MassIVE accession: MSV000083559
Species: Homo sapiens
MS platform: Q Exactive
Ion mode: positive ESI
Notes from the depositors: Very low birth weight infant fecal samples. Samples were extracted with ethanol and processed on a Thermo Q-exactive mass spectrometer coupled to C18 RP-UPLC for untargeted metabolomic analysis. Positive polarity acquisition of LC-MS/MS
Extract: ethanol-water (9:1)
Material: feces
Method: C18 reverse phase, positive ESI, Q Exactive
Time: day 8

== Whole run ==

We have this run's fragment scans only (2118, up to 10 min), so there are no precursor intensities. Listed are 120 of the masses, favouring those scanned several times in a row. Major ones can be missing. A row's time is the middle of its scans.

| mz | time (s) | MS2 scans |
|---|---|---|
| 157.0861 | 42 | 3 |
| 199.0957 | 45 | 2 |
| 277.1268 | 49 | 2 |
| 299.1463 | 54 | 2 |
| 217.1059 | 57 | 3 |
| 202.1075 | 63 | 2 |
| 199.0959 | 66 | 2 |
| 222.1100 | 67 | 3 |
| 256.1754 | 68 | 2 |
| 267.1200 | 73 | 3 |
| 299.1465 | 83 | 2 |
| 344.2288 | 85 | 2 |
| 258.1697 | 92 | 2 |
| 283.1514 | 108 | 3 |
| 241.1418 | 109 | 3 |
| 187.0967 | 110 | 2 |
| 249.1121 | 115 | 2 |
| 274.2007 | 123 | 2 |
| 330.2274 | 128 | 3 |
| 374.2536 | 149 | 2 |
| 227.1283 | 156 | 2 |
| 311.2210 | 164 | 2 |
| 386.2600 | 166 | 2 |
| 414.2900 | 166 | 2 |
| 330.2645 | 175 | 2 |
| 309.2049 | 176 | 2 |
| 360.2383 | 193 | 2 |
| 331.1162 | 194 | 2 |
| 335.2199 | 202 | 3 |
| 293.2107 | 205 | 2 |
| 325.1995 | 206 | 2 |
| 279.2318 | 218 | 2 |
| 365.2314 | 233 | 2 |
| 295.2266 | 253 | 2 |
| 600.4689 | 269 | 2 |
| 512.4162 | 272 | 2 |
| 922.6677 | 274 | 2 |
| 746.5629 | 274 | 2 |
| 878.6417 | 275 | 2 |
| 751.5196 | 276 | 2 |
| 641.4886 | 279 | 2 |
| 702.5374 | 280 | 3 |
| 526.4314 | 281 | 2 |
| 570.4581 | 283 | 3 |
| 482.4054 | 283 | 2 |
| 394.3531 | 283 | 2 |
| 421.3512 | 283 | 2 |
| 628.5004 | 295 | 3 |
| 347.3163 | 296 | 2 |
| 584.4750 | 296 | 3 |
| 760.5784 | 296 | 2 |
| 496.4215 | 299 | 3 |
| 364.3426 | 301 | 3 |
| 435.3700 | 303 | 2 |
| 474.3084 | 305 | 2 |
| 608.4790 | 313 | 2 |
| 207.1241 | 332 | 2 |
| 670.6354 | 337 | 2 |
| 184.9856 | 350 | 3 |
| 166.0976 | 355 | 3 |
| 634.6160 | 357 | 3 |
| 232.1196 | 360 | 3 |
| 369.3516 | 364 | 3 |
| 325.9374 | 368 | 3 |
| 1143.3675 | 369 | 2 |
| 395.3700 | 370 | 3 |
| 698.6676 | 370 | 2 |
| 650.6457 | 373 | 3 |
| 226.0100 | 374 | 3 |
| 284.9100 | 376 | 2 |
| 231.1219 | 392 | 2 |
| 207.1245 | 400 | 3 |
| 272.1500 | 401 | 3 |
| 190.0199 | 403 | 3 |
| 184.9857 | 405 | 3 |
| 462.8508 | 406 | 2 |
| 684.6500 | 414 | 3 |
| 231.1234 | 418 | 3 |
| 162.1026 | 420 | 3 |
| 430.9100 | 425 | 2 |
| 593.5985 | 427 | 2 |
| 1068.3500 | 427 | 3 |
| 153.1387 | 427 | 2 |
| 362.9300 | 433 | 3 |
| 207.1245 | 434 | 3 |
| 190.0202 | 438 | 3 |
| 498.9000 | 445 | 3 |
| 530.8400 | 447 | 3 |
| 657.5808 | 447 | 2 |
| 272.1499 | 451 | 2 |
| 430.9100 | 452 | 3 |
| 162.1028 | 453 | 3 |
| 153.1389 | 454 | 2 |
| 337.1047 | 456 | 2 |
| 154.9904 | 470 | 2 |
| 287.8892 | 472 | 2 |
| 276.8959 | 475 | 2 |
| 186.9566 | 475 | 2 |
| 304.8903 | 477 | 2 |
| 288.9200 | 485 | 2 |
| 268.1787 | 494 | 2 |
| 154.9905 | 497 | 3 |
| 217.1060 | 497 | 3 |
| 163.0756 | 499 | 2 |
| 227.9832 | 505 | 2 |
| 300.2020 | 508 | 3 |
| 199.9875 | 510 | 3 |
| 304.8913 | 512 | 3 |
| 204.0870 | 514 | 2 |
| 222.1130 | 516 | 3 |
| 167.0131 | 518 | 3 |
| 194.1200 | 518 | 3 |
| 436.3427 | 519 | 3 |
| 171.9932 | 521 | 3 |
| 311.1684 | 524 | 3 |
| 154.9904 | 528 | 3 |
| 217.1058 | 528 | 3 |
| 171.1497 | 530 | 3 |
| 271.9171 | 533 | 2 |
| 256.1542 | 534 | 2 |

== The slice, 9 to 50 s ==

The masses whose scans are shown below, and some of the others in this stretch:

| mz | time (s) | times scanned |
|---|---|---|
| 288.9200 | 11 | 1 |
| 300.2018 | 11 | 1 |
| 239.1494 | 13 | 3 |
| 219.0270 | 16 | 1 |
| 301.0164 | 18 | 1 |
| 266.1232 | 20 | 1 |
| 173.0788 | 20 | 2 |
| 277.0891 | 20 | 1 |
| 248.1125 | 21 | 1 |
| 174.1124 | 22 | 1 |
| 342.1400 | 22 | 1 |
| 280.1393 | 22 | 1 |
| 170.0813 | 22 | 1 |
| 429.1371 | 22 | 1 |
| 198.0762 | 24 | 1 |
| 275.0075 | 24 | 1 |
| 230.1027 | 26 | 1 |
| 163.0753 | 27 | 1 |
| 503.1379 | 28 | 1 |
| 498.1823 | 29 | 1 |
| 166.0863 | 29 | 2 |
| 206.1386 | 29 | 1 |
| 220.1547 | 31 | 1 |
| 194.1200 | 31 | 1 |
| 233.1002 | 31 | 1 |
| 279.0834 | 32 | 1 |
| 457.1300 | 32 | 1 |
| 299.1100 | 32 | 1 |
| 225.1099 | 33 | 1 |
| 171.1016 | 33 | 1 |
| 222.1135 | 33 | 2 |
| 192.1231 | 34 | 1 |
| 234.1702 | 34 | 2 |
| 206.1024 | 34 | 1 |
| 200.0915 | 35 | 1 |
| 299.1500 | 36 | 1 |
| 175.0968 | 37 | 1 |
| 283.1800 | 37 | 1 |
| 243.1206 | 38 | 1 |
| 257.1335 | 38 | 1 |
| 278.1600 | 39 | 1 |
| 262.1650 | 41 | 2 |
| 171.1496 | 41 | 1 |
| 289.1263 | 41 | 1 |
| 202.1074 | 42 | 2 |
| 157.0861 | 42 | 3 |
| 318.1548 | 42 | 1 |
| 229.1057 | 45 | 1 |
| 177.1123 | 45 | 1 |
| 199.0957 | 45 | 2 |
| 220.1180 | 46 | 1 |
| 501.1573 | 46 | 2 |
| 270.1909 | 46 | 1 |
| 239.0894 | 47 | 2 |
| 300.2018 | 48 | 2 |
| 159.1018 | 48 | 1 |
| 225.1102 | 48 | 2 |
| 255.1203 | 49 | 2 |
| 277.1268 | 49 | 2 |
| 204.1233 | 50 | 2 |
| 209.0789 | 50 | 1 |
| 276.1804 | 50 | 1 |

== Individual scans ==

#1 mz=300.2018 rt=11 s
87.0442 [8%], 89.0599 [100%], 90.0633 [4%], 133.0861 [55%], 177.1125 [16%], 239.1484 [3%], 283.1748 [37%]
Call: Best structure, with high confidence: Hexaethylene glycol, OCCOCCOCCOCCOCCOCCO (C12H26O7, [M+NH4]+). Likely class: Organooxygen compounds.
Possible structures for C12H26O7 [M+NH4]+ (probability): Hexaethylene glycol, OCCOCCOCCOCCOCCOCCO: 93%; not listed: 7%
Fragment ions: 283.1748 = C12H27O7+; 133.0861 = C6H13O3+ from *CCOCCOCCO; 89.0599 = C4H9O2+ from *CCOCCO; 87.0442 = C4H7O2+

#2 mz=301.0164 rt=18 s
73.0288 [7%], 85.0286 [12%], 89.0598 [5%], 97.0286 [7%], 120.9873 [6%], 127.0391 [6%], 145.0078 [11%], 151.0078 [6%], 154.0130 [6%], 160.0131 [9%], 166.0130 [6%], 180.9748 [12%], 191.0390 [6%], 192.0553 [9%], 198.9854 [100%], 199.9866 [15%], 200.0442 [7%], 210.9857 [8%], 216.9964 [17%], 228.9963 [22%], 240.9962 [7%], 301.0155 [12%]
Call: By mass alone: 85.0286 C4H5O2+, 73.0288 C3H5O2+.

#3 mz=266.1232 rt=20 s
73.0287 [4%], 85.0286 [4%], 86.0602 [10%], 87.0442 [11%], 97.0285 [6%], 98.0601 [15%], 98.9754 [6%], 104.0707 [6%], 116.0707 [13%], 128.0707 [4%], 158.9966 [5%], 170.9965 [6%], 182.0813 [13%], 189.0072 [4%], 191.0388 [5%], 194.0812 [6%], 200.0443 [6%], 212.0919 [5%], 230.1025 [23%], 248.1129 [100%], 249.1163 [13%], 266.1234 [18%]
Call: Ion C10H20NO7+, likely [M+H]+ of C10H19NO7; structure open. Likely class: Carboxylic acids and derivatives.
Possible structures for C10H19NO7 [M+H]+ (probability): 1-[(3-carboxypropyl)amino]-1-deoxy-fructofuranose, O=C(O)CCCNCC1(O)OC(CO)C(O)C1O: 30%; O=C(O)CCCNCC1(O)OCC(O)C(O)C1O: 9%; O=C(O)CCCNC1C(O)OC(CO)C(O)C1O: 6%; O=C(O)CCCNCC(=O)C(O)C(O)C(O)CO: 4%; O=C(O)CCCNCC1OC(O)(CO)C(O)C1O: 3%; not listed: 48%
Fragment ions: 266.1234 = C10H20NO7+ (precursor); 248.1129 = C10H18NO6+; 230.1025 = C10H16NO5+; 212.0919 = C10H14NO4+; 194.0812 = C10H12NO3+; 182.0813 = C9H12NO3+; 116.0707 = C5H10NO2+; 104.0707 = C4H10NO2+; 98.0601 = C5H8NO+; 97.0285 = C5H5O2+; 87.0442 = C4H7O2+; 86.0602 = C4H8NO+; 73.0287 = C3H5O2+

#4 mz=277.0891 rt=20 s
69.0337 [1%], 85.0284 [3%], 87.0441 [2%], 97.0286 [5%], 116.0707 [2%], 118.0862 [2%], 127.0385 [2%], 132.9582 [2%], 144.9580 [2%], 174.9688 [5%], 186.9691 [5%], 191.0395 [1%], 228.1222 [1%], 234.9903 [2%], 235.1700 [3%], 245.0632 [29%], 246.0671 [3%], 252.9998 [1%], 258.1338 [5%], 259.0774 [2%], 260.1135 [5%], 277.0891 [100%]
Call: Ion C9H18NaO8+, likely [M+Na]+ of C9H18O8; structure open.
Possible structures for C9H18O8 [M+Na]+ (probability): 2-methoxy-6-(1,2,3-trihydroxypropyl)oxane-3,4,5-triol, COC1OC(C(O)C(O)CO)C(O)C(O)C1O: 10%; COC1(CO)OC(C(O)CO)C(O)C(O)C1O (in silico): 5%; not listed: 85%
Fragment ions: 277.0891 = C9H18NaO8+ (precursor); 259.0774 = C9H16NaO7+; 245.0632 = C8H14NaO7+; 127.0385 = C6H7O3+; 97.0286 = C5H5O2+; 87.0441 = C4H7O2+; 85.0284 = C4H5O2+

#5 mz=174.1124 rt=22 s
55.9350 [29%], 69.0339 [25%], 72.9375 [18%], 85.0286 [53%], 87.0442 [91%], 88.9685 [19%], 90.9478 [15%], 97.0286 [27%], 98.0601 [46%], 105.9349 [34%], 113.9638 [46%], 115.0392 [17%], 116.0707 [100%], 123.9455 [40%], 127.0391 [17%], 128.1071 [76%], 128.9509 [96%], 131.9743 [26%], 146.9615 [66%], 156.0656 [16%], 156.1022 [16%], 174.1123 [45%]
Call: Ion C8H16NO3+, likely [M+H]+ of C8H15NO3; structure open.
Fragment ions: 174.1123 = C8H16NO3+ (precursor); 156.1022 = C8H14NO2+; 128.1071 = C7H14NO+; 116.0707 = C5H10NO2+; 115.0392 = C5H7O3+; 98.0601 = C5H8NO+; 97.0286 = C5H5O2+; 87.0442 = C4H7O2+; 85.0286 = C4H5O2+; 69.0339 = C4H5O+

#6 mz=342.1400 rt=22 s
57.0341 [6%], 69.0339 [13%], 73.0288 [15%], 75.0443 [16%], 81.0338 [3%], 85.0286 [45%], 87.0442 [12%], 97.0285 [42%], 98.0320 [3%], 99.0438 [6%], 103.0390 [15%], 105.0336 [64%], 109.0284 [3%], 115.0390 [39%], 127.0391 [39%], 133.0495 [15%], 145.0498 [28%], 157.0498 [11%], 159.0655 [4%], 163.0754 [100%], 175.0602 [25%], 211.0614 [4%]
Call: Ion C12H24NO10+, likely [M+NH4]+ of C12H20O10; structure open.
Fragment ions: 211.0614 = C10H11O5+; 175.0602 = C7H11O5+; 163.0754 = C10H11O2+; 157.0498 = C7H9O4+; 145.0498 = C6H9O4+; 133.0495 = C5H9O4+; 127.0391 = C6H7O3+; 115.0390 = C5H7O3+; 105.0336 = C7H5O+; 103.0390 = C4H7O3+; 99.0438 = C5H7O2+; 97.0285 = C5H5O2+; 87.0442 = C4H7O2+; 85.0286 = C4H5O2+; 75.0443 = C3H7O2+; 73.0288 = C3H5O2+; 69.0339 = C4H5O+; 57.0341 = C3H5O+

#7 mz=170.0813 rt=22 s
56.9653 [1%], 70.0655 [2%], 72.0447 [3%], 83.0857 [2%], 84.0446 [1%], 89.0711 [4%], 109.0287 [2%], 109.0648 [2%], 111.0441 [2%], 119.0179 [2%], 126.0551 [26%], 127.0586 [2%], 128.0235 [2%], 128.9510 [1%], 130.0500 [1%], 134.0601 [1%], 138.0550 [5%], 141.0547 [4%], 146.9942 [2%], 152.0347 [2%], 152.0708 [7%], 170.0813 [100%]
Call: The ion is C8H12NO3+.
Fragment ions: 170.0813 = C8H12NO3+ (precursor); 152.0708 = C8H10NO2+; 141.0547 = C7H9O3+; 138.0550 = C7H8NO2+; 134.0601 = C8H8NO+; 130.0500 = C5H8NO3+; 126.0551 = C6H8NO2+; 111.0441 = C6H7O2+; 109.0648 = C7H9O+; 109.0287 = C6H5O2+; 84.0446 = C4H6NO+; 83.0857 = C6H11+; 72.0447 = C3H6NO+; 70.0655 = C4H8N+

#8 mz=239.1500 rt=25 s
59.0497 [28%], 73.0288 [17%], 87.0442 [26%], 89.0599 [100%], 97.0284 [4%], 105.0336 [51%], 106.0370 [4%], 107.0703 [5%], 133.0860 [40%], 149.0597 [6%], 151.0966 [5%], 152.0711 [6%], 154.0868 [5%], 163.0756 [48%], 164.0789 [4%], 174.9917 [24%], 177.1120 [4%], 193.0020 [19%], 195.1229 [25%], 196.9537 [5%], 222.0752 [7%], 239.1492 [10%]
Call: The ion is C10H23O6+. Likely class: Organooxygen compounds. May be an in-source fragment.
Fragment ions: 239.1492 = C10H23O6+ (precursor); 195.1229 = C8H19O5+; 151.0966 = C6H15O4+; 133.0860 = C6H13O3+; 107.0703 = C4H11O3+; 105.0336 = C7H5O+; 97.0284 = C5H5O2+; 89.0599 = C4H9O2+; 87.0442 = C4H7O2+; 73.0288 = C3H5O2+; 59.0497 = C3H7O+

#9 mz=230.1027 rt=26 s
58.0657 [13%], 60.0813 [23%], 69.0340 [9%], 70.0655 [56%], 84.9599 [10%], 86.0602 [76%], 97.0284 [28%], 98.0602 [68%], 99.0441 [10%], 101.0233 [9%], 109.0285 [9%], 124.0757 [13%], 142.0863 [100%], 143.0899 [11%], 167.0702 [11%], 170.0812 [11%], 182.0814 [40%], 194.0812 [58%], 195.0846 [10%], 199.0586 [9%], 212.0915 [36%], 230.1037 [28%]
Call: Ion formula probably C10H16NO5+.
Fragment ions: 230.1037 = C10H16NO5+ (precursor); 212.0915 = C10H14NO4+; 194.0812 = C10H12NO3+; 182.0814 = C9H12NO3+; 170.0812 = C8H12NO3+; 167.0702 = C9H11O3+; 142.0863 = C7H12NO2+; 124.0757 = C7H10NO+; 109.0285 = C6H5O2+; 101.0233 = C4H5O3+; 99.0441 = C5H7O2+; 98.0602 = C5H8NO+; 97.0284 = C5H5O2+; 86.0602 = C4H8NO+; 70.0655 = C4H8N+; 69.0340 = C4H5O+; 60.0813 = C3H10N+; 58.0657 = C3H8N+

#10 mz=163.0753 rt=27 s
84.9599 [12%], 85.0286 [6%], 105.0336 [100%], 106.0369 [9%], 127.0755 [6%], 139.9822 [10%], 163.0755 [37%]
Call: The ion is C10H11O2+. May be an in-source fragment.
Fragment ions: 163.0755 = C10H11O2+ (precursor); 105.0336 = C7H5O+; 85.0286 = C4H5O2+

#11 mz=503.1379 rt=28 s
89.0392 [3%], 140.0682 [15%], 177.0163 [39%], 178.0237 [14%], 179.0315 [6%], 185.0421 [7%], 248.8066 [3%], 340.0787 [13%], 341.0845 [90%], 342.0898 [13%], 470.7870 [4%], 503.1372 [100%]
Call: Ion C19H28NaO14+, likely [M+Na]+ of C19H28O14; structure open. Likely class: Organooxygen compounds.
Possible structures for C19H28O14 [M+Na]+ (probability): COc1cc(O)cc(OC2OC(CO)C(O)C(O)C2O)c1OC1OC(CO)C(O)C(O)C1O (in silico): 11%; COc1c(OC2OC(CO)C(O)C(O)C2O)ccc(OC2OC(CO)C(O)C(O)C2O)c1O (in silico): 4%; COc1cc(OC2OC(CO)C(O)C(O)C2O)cc(O)c1OC1OC(CO)C(O)C(O)C1O (in silico): 4%; not listed: 81%
Fragment ions: 503.1372 = C19H28NaO14+ (precursor); 341.0845 = C13H18NaO9+; 340.0787 = C13H17NaO9+•; 185.0421 = C6H10NaO5+; 179.0315 = C7H8NaO4+; 178.0237 = C7H7NaO4+•; 177.0163 = C7H6NaO4+

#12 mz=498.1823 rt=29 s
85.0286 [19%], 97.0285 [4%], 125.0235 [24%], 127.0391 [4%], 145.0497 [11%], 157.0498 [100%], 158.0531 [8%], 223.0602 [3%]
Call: Comes out with scan 11, and together they fit one molecule, C19H28O14, as [M+Na]+ there and [M+NH4]+ here. So this ion is probably C19H32NO14+.
Possible structures for C19H28O14 [M+NH4]+ (probability): COc1cc(OC2OC(COC3OC(CO)C(O)C(O)C3O)C(O)C(O)C2O)cc(O)c1O (in silico): 9%; COc1c(O)cc(OC2OC(COC3OC(CO)C(O)C(O)C3O)C(O)C(O)C2O)cc1O (in silico): 4%; not listed: 87%
Fragment ions: 157.0498 = C7H9O4+; 145.0497 = C6H9O4+; 127.0391 = C6H7O3+; 125.0235 = C6H5O3+; 97.0285 = C5H5O2+; 85.0286 = C4H5O2+

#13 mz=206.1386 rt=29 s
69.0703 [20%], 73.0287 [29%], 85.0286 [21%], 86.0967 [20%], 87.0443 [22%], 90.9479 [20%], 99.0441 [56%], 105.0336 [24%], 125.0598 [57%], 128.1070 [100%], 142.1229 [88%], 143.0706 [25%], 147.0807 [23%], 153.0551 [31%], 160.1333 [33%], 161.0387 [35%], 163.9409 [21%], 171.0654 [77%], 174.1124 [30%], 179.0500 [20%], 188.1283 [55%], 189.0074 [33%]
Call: The ion is C9H20NO4+.
Possible structures for C9H19NO4 [M+H]+ (probability): CC(C)CC(NC(C)C(O)O)C(=O)O: 17%; CCC(C)C(NC(C)C(O)O)C(=O)O: 13%; not listed: 70%
Fragment ions: 188.1283 = C9H18NO3+; 174.1124 = C8H16NO3+; 160.1333 = C8H18NO2+; 143.0706 = C7H11O3+; 142.1229 = C8H16NO+; 128.1070 = C7H14NO+; 125.0598 = C7H9O2+; 105.0336 = C7H5O+; 99.0441 = C5H7O2+; 87.0443 = C4H7O2+; 86.0967 = C5H12N+; 85.0286 = C4H5O2+; 73.0287 = C3H5O2+; 69.0703 = C5H9+

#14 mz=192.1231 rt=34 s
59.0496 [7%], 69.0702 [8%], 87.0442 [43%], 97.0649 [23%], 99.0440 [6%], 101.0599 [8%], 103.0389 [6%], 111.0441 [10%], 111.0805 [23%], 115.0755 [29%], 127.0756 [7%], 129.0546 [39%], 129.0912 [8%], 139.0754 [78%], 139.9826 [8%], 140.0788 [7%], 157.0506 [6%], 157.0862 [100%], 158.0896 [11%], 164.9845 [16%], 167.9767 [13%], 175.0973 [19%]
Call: The ion is C8H18NO4+.
Fragment ions: 175.0973 = C8H15O4+; 157.0862 = C8H13O3+; 139.0754 = C8H11O2+; 129.0912 = C7H13O2+; 129.0546 = C6H9O3+; 127.0756 = C7H11O2+; 115.0755 = C6H11O2+; 111.0805 = C7H11O+; 111.0441 = C6H7O2+; 103.0389 = C4H7O3+; 101.0599 = C5H9O2+; 99.0440 = C5H7O2+; 97.0649 = C6H9O+; 87.0442 = C4H7O2+; 69.0702 = C5H9+; 59.0496 = C3H7O+

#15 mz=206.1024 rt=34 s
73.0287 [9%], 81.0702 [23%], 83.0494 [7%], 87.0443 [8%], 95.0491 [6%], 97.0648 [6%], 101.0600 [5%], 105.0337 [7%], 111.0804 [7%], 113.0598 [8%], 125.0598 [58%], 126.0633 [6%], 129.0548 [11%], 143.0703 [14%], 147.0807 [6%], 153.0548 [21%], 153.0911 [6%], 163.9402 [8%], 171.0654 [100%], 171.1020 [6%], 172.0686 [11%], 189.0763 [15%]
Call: Ion C8H16NO5+, likely [M+NH4]+ of C8H12O5; structure open.
Fragment ions: 189.0763 = C8H13O5+; 171.0654 = C8H11O4+; 153.0548 = C8H9O3+; 143.0703 = C7H11O3+; 129.0548 = C6H9O3+; 125.0598 = C7H9O2+; 113.0598 = C6H9O2+; 111.0804 = C7H11O+; 105.0337 = C7H5O+; 101.0600 = C5H9O2+; 97.0648 = C6H9O+; 95.0491 = C6H7O+; 87.0443 = C4H7O2+; 83.0494 = C5H7O+; 81.0702 = C6H9+; 73.0287 = C3H5O2+

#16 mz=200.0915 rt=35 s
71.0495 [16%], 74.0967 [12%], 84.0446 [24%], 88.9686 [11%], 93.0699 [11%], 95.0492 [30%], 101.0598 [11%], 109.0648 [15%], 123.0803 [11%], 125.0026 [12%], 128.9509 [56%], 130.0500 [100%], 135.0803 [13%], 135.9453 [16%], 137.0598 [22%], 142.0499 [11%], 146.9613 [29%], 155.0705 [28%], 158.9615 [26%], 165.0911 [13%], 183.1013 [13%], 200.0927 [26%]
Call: The ion is C9H14NO4+.
Possible structures for C9H13NO4 [M+H]+ (probability): 5-oxo-1-(3-oxobutyl)pyrrolidine-2-carboxylic acid, CC(=O)CCN1C(=O)CCC1C(=O)O: 20%; 1-butanoyl-5-oxopyrrolidine-2-carboxylic acid, CCCC(=O)N1C(=O)CCC1C(=O)O: 4%; O=C1CCC(C(=O)OCC=CCO)N1 (in silico): 3%; not listed: 73%
Fragment ions: 200.0927 = C9H14NO4+ (precursor); 155.0705 = C8H11O3+; 142.0499 = C6H8NO3+; 137.0598 = C8H9O2+; 130.0500 = C5H8NO3+; 123.0803 = C8H11O+; 109.0648 = C7H9O+; 101.0598 = C5H9O2+; 95.0492 = C6H7O+; 93.0699 = C7H9+; 84.0446 = C4H6NO+; 71.0495 = C4H7O+

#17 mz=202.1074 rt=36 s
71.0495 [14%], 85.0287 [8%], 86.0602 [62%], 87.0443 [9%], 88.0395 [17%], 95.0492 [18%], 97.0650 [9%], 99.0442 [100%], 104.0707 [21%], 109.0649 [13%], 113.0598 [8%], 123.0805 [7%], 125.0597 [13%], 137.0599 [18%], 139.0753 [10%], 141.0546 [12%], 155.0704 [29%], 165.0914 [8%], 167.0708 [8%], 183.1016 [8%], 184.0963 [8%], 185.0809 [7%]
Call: The ion is C9H16NO4+.
Fragment ions: 185.0809 = C9H13O4+; 184.0963 = C9H14NO3+; 167.0708 = C9H11O3+; 155.0704 = C8H11O3+; 141.0546 = C7H9O3+; 139.0753 = C8H11O2+; 137.0599 = C8H9O2+; 125.0597 = C7H9O2+; 123.0805 = C8H11O+; 113.0598 = C6H9O2+; 109.0649 = C7H9O+; 104.0707 = C4H10NO2+; 99.0442 = C5H7O2+; 97.0650 = C6H9O+; 95.0492 = C6H7O+; 88.0395 = C3H6NO2+; 87.0443 = C4H7O2+; 86.0602 = C4H8NO+; 85.0287 = C4H5O2+; 71.0495 = C4H7O+

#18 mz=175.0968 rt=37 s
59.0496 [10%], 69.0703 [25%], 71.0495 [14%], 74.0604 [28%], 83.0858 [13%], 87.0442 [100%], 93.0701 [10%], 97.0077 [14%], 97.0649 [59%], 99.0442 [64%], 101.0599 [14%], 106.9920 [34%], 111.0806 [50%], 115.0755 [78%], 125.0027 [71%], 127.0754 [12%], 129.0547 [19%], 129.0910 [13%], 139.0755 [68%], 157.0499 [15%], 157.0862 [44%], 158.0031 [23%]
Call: The ion is C8H15O4+.
Fragment ions: 157.0862 = C8H13O3+; 139.0755 = C8H11O2+; 129.0910 = C7H13O2+; 129.0547 = C6H9O3+; 127.0754 = C7H11O2+; 115.0755 = C6H11O2+; 111.0806 = C7H11O+; 101.0599 = C5H9O2+; 99.0442 = C5H7O2+; 97.0649 = C6H9O+; 93.0701 = C7H9+; 87.0442 = C4H7O2+; 83.0858 = C6H11+; 71.0495 = C4H7O+; 69.0703 = C5H9+; 59.0496 = C3H7O+

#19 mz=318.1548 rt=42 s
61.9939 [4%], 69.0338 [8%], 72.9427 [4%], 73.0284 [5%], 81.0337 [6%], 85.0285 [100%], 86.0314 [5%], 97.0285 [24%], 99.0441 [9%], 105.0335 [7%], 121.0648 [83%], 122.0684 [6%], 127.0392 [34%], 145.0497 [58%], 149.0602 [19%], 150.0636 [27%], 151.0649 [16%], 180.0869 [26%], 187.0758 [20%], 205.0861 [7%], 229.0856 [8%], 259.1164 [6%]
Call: The ion is C14H24NO7+. Likely class: Organooxygen compounds.
Fragment ions: 259.1164 = C12H19O6+; 229.0856 = C14H13O3+; 205.0861 = C12H13O3+; 187.0758 = C12H11O2+; 180.0869 = C6H14NO5+; 149.0602 = C9H9O2+; 145.0497 = C6H9O4+; 127.0392 = C6H7O3+; 121.0648 = C8H9O+; 105.0335 = C7H5O+; 99.0441 = C5H7O2+; 97.0285 = C5H5O2+; 85.0285 = C4H5O2+; 81.0337 = C5H5O+; 73.0284 = C3H5O2+; 69.0338 = C4H5O+

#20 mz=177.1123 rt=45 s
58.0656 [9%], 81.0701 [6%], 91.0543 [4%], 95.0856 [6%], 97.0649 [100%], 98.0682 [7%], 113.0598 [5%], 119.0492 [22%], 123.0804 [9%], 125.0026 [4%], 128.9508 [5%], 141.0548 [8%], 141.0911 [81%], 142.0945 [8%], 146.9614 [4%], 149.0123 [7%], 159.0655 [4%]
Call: Ion C8H17O4+, likely [M+H]+ of C8H16O4; structure open.
Possible structures for C8H16O4 [M+H]+ (probability): CC(O)C1(O)CCC(O)OC1C (in silico): 18%; 2,3-Dihydropyrenophorolic acid, CC(O)CCC(O)CCC(=O)O: 4%; not listed: 78%
Fragment ions: 141.0911 = C8H13O2+; 123.0804 = C8H11O+; 113.0598 = C6H9O2+; 97.0649 = C6H9O+; 95.0856 = C7H11+; 81.0701 = C6H9+

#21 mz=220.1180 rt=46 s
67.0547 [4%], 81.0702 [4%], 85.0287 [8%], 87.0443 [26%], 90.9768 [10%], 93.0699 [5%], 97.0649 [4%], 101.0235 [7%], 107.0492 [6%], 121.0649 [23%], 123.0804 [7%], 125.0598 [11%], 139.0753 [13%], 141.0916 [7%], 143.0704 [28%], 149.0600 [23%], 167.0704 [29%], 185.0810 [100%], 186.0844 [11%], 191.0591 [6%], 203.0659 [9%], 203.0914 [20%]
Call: Ion C9H18NO5+, likely [M+NH4]+ of C9H14O5; structure open.
Fragment ions: 203.0914 = C9H15O5+; 185.0810 = C9H13O4+; 167.0704 = C9H11O3+; 149.0600 = C9H9O2+; 143.0704 = C7H11O3+; 141.0916 = C8H13O2+; 139.0753 = C8H11O2+; 125.0598 = C7H9O2+; 123.0804 = C8H11O+; 121.0649 = C8H9O+; 107.0492 = C7H7O+; 101.0235 = C4H5O3+; 97.0649 = C6H9O+; 93.0699 = C7H9+; 87.0443 = C4H7O2+; 85.0287 = C4H5O2+

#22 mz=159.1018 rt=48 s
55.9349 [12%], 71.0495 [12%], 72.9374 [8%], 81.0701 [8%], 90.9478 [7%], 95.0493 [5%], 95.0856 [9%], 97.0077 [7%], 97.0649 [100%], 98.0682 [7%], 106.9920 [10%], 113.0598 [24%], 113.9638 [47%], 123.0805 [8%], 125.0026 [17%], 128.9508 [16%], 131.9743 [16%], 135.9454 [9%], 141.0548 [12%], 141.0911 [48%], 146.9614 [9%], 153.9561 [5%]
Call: Ion C8H15O3+, likely [M+H]+ of C8H14O3; structure open.
Fragment ions: 141.0911 = C8H13O2+; 123.0805 = C8H11O+; 113.0598 = C6H9O2+; 97.0649 = C6H9O+; 95.0856 = C7H11+; 95.0493 = C6H7O+; 81.0701 = C6H9+; 71.0495 = C4H7O+

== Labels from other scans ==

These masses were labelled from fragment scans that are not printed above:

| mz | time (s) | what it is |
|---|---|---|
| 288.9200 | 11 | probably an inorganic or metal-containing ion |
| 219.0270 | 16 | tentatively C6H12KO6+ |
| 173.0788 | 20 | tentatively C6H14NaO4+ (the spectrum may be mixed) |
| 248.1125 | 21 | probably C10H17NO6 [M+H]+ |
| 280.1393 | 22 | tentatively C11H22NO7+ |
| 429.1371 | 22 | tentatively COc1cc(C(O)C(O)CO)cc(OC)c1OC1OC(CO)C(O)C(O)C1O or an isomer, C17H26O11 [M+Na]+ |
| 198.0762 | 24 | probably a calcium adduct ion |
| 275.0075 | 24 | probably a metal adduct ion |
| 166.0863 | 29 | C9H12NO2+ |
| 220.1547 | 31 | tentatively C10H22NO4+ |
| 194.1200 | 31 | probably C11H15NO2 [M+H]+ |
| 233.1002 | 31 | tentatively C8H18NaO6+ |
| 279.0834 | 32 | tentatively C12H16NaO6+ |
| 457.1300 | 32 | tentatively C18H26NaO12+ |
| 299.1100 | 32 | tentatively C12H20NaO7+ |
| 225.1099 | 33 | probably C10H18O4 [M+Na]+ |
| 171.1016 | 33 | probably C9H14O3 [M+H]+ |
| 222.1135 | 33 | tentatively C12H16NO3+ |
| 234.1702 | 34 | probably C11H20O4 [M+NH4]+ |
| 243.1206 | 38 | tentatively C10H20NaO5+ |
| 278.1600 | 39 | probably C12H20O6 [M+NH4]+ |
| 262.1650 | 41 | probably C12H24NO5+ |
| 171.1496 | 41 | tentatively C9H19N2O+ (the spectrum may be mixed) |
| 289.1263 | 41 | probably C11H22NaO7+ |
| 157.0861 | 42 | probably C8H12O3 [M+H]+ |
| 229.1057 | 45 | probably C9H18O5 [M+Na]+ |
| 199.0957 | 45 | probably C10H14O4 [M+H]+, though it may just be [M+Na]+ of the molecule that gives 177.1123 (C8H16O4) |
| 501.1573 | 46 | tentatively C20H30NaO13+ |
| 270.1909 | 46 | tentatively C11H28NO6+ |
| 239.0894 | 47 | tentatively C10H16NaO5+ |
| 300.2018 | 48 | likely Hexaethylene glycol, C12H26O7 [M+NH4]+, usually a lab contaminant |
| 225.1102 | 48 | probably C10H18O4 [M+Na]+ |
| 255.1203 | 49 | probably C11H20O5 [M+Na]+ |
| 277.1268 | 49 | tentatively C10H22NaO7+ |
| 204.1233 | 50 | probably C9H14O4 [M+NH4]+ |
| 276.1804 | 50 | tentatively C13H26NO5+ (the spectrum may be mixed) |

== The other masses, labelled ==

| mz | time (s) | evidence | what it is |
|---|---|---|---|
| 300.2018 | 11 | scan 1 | Hexaethylene glycol, C12H26O7 [M+NH4]+, usually a lab contaminant |
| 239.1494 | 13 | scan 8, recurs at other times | C10H23O6+ (perhaps background, or a peak's tail) |
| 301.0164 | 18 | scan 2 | unknown |
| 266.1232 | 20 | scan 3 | probably C10H19NO7 [M+H]+ |
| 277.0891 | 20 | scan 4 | probably C9H18O8 [M+Na]+ |
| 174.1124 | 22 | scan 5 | probably C8H15NO3 [M+H]+ |
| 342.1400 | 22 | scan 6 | probably C12H20O10 [M+NH4]+ |
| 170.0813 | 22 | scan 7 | C8H12NO3+ |
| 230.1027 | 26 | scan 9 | tentatively C10H16NO5+ |
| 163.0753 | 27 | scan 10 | C10H11O2+ |
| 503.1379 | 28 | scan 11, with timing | probably [M+Na]+ of the molecule that gives 498.1823 (C19H28O14) |
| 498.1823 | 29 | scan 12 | probably C19H28O14 [M+NH4]+ |
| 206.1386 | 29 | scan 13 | C9H20NO4+ |
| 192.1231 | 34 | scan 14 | C8H18NO4+ |
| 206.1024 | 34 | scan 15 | probably C8H12O5 [M+NH4]+ |
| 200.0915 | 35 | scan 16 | C9H14NO4+ |
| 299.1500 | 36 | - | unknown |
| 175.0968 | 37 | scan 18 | C8H15O4+ |
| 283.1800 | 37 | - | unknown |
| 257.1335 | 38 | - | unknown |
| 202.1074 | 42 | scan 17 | C9H16NO4+ |
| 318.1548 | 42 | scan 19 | C14H24NO7+ |
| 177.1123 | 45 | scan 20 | probably C8H16O4 [M+H]+ |
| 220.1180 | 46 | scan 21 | probably C9H14O5 [M+NH4]+ |
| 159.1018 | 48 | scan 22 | probably C8H14O3 [M+H]+ |
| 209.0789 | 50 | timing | probably [M+Na]+ of the molecule that gives 204.1233 (C9H14O4) |

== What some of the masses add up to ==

- At 29 s, 2 masses probably come from one molecule, C19H28O14: 498.1823 [M+NH4]+ and 503.1379 [M+Na]+.
- At 50 s, 2 masses probably come from one molecule, C9H14O4: 204.1233 [M+NH4]+ and 209.0789 [M+Na]+.